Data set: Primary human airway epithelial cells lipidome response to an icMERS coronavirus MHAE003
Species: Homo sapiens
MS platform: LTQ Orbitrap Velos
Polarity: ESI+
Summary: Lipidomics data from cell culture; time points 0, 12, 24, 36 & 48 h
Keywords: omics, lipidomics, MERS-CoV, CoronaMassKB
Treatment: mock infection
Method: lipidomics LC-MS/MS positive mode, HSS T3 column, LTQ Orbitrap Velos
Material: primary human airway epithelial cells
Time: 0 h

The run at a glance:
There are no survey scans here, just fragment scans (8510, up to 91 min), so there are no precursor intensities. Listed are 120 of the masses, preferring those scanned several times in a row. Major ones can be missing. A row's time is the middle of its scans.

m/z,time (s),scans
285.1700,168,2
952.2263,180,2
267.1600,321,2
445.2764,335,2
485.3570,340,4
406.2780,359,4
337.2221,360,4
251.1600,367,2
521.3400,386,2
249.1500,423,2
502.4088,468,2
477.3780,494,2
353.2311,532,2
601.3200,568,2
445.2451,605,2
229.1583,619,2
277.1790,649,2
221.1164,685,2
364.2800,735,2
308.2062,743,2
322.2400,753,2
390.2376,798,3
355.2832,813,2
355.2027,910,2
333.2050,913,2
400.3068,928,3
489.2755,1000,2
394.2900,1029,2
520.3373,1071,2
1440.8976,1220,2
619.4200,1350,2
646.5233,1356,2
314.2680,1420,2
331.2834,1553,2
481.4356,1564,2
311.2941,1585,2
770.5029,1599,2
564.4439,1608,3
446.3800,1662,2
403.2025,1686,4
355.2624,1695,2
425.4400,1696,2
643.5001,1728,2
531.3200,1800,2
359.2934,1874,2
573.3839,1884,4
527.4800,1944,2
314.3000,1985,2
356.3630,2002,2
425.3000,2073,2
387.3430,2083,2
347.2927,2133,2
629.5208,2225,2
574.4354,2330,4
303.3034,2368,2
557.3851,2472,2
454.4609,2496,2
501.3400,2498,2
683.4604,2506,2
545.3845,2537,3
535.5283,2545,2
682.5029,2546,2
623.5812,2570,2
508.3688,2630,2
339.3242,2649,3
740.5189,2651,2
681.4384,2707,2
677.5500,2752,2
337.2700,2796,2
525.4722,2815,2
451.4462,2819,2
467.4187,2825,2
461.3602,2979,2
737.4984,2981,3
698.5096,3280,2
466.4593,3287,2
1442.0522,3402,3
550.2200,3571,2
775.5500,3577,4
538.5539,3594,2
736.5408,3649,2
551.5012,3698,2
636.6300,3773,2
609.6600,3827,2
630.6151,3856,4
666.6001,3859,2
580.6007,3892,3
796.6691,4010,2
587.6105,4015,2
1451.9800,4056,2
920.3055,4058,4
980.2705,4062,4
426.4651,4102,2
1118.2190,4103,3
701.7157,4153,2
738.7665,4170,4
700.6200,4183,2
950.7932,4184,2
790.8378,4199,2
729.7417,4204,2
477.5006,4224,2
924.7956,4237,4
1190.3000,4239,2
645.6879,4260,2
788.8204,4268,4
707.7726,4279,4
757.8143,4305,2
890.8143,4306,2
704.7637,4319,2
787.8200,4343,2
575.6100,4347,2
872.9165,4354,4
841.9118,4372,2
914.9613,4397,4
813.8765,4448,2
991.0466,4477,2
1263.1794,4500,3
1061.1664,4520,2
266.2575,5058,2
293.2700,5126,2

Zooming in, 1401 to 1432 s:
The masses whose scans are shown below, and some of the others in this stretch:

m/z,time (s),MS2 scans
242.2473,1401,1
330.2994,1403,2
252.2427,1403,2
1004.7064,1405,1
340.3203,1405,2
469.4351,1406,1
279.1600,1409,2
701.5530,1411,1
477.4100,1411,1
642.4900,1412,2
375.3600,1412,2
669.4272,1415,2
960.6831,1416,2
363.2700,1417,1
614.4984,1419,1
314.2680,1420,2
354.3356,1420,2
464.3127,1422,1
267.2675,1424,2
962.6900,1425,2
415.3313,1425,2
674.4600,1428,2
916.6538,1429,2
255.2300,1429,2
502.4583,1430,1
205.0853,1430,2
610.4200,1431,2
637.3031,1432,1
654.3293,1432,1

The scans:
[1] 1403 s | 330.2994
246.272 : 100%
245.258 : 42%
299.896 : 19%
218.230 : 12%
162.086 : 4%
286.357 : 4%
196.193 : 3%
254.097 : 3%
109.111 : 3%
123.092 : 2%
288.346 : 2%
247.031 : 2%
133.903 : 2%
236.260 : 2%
Composition C19H40NO3+; not identified further. This scan alone may not settle the call. Much of the strong signal is not assigned to this ion.

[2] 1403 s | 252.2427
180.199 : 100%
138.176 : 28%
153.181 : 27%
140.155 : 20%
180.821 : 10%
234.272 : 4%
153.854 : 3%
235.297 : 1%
Composition C15H30N3+; not identified further. This scan alone may not settle the call. Much of the strong signal is not assigned to this ion.

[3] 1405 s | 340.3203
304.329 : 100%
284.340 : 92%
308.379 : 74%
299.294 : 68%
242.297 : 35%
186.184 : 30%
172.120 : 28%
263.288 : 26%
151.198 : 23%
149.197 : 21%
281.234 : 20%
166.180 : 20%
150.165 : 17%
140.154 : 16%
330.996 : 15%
Best ion formula, uncertain: C21H42NO2+. Much of the strong signal is not assigned to this ion.

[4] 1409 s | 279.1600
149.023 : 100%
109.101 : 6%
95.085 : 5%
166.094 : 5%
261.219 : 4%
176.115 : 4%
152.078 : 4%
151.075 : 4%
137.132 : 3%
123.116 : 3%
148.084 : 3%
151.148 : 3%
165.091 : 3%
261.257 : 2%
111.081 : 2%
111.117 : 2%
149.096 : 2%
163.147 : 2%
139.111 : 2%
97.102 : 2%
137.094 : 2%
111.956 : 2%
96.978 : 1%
C16H23O4+; most likely C16H22O4 as [M+H]+. No structure assigned.
Peak assignments: 95.085: C7H11+ (loss of C9H12O4); 109.101: C8H13+ (loss of C8H10O4); 149.023: C8H5O3+ (loss of C8H18O)

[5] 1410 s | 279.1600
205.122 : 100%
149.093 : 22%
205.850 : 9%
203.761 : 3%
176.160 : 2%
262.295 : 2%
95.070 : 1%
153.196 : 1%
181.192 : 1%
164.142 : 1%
C16H23O4+; most likely C16H22O4 as [M+H]+. No structure assigned. This scan alone may not settle the call.
Peak assignments: 205.122: C13H17O2+ (loss of C3H6O2)
Ranked candidates for C16H22O4 [M+H]+: Diisobutyl phthalate, CC(C)COC(=O)c1ccccc1C(=O)OCC(C)C 14%; Dibutyl phthalate, CCCCOC(=O)c1ccccc1C(=O)OCCCC 6%; MEHP, CCCCC(CC)COC(=O)c1ccccc1C(=O)O 5%; Octyl hydrogen phthalate, CCCCCCCCOC(=O)c1ccccc1C(=O)O 4%; something else 71%

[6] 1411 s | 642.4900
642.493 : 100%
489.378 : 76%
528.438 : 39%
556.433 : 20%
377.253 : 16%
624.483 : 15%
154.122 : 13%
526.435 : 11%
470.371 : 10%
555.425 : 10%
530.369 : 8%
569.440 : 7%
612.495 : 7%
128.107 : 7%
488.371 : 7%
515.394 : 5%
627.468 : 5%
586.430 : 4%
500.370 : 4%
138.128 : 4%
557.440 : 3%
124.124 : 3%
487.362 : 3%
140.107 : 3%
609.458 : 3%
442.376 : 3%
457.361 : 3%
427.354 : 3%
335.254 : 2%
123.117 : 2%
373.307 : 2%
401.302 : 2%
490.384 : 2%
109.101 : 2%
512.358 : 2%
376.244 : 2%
Precursor loses H2O to 624.483. Candidate ion formulas, none certain: C36H68NO8+ 0.89. The first would be C36H67NO8 as [M+H]+. Under C36H68NO8+: assigned ions: 624.483 C36H66NO7+, 586.430 C32H60NO8+, 569.440 C33H61O7+, 557.440 C32H61O7+, 556.433 C35H58NO4+, 555.425 C32H59O7+, 530.369 C28H52NO8+, 528.438 C34H58NO3+, 515.394 C29H55O7+, 489.378 C27H53O7+, 377.253 C19H37O7+, 154.122 C9H16NO+, 138.128 C9H16N+, 128.107 C7H14NO+.

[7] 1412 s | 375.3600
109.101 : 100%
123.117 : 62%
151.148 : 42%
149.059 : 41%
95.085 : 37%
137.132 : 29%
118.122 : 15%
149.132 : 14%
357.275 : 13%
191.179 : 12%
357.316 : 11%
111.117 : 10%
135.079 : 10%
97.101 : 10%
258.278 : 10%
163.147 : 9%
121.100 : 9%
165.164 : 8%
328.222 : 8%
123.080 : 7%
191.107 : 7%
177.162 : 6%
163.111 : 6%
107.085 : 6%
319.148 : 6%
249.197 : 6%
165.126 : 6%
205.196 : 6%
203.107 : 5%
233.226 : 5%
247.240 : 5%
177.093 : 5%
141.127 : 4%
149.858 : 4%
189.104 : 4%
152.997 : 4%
Best ion formula, uncertain: C26H47O+.
Peak assignments: 95.085: C7H11+; 97.101: C7H13+; 107.085: C8H11+; 109.101: C8H13+; 111.117: C8H15+; 121.100: C9H13+; 123.080: C8H11O+; 123.117: C9H15+; 135.079: C9H11O+; 137.132: C10H17+; 141.127: C9H17O+; 149.132: C11H17+; 151.148: C11H19+; 163.111: C11H15O+; 163.147: C12H19+; 165.164: C12H21+; 177.162: C13H21+ (loss of C13H26O); 191.179: C14H23+ (loss of C12H24O); 205.196: C15H25+ (loss of C11H22O); 233.226: C17H29+ (loss of C9H18O); 247.240: C18H31+ (loss of C8H16O)

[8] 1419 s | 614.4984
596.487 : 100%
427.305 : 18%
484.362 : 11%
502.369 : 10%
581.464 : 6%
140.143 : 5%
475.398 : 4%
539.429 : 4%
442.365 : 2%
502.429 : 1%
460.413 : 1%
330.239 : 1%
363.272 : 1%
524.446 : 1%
Precursor loses H2O to 596.487. Candidate ion formulas, none certain: C35H68NO7+ 0.89. The first would be C35H67NO7 as [M+H]+. Under C35H68NO7+: fragment formulas: 596.487 C35H66NO6+, 539.429 C32H59O6+, 502.369 C27H52NO7+, 484.362 C27H50NO6+, 475.398 C27H55O6+, 427.305 C24H43O6+, 140.143 C9H18N+.

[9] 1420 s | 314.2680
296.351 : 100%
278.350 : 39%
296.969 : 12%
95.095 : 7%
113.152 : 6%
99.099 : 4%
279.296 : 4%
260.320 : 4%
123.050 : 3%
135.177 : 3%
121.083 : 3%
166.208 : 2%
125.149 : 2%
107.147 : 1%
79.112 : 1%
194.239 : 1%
Composition C18H36NO3+; not identified further. This scan alone may not settle the call. Much of the strong signal is not assigned to this ion.

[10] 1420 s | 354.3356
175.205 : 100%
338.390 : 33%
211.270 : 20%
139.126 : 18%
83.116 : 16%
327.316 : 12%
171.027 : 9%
Best ion formula, uncertain: C22H44NO2+. Much of the strong signal is not assigned to this ion.

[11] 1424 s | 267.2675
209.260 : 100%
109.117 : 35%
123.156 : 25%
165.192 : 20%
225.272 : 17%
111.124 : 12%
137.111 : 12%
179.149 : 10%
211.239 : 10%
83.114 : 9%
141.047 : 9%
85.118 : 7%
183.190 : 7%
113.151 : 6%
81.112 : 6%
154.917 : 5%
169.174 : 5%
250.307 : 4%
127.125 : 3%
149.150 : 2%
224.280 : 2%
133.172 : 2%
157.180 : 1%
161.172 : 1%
Best ion formula, uncertain: C18H35O+. This scan alone may not settle the call. Much of the strong signal is not assigned to this ion.

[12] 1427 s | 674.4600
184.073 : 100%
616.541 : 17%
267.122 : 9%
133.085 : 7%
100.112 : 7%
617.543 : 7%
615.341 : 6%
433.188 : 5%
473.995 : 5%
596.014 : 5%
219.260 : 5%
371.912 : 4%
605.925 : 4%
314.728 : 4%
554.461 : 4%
Low-mass fragments fit 100.112 C6H14N+. Candidate ion formulas, none certain: C39H64NO8+ 0.13.

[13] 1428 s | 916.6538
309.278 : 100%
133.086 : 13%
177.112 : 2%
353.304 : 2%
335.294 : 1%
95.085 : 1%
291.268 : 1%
Likely CCCCCCCCC=CCCCCCCCC(=O)OCCOCCOCCOCCOCCOCCOCCOCCOCCOCCOCCOCCOCCOCCO or a close isomer (C46H90O16, [M+NH4]+). This scan alone may not settle the call.
Peak assignments: 133.086: C6H13O3+; 309.278: C20H37O2+

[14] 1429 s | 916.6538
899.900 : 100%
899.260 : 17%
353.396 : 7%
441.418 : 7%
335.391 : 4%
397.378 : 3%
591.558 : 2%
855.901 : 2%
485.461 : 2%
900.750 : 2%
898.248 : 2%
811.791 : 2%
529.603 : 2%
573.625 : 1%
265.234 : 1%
Best ion formula, uncertain: C46H94NO16+. This scan alone may not settle the call. Much of the strong signal is not assigned to this ion.

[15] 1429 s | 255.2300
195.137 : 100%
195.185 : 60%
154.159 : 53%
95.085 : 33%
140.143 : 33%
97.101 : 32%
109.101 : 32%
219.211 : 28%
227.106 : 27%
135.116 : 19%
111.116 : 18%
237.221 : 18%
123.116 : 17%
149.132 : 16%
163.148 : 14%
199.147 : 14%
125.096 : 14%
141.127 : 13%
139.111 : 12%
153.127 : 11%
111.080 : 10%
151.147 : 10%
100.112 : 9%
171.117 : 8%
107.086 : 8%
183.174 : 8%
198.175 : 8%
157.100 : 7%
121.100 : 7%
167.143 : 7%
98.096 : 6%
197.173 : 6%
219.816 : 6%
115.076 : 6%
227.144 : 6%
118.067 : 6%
C16H31O2+; most likely C16H30O2 as [M+H]+. No structure assigned.

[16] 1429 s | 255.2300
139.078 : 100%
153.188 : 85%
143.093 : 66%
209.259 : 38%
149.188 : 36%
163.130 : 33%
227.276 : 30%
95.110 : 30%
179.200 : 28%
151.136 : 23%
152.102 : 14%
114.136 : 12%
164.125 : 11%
Best ion formula, uncertain: C16H31O2+. This scan alone may not settle the call. Much of the strong signal is not assigned to this ion.

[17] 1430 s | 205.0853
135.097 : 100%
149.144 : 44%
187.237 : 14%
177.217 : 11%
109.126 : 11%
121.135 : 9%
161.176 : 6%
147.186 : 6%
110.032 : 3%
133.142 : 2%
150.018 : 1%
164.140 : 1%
Composition C12H13O3+; not identified further. This scan alone may not settle the call. Much of the strong signal is not assigned to this ion.

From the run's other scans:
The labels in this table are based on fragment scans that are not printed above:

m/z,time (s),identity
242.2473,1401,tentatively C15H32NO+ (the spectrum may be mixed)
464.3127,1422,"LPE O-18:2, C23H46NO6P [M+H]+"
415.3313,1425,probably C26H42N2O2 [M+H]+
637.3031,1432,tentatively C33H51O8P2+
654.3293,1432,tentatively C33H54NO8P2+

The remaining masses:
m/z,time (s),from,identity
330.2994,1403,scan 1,probably C19H40NO3+ (the spectrum may be mixed)
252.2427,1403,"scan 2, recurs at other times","probably C15H30N3+ (the spectrum may be mixed) (perhaps background, or a peak's tail)"
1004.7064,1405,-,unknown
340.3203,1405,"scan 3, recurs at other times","tentatively C21H42NO2+ (the spectrum may be mixed) (perhaps background, or a peak's tail)"
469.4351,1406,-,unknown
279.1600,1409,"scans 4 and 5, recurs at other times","probably C16H22O4 [M+H]+ (perhaps background, or a peak's tail)"
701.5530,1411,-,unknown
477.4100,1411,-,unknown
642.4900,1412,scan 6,unknown
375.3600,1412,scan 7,tentatively C26H47O+
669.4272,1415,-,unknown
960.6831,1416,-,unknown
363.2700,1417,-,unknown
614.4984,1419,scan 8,unknown
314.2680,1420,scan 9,probably C18H36NO3+ (the spectrum may be mixed)
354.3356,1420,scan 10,tentatively C22H44NO2+ (the spectrum may be mixed)
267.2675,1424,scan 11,tentatively C18H35O+ (the spectrum may be mixed)
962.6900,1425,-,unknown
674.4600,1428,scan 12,unknown
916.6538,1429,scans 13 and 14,"likely CCCCCCCCC=CCCCCCCCC(=O)OCCOCCOCCOCCOCCOCCOCCOCCOCCOCCOCCOCCOCCOCCO or an isomer, C46H90O16 [M+NH4]+, usually a lab contaminant"
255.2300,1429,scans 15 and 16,probably C16H30O2 [M+H]+
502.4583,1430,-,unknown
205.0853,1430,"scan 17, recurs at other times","probably C12H13O3+ (the spectrum may be mixed) (perhaps background, or a peak's tail)"
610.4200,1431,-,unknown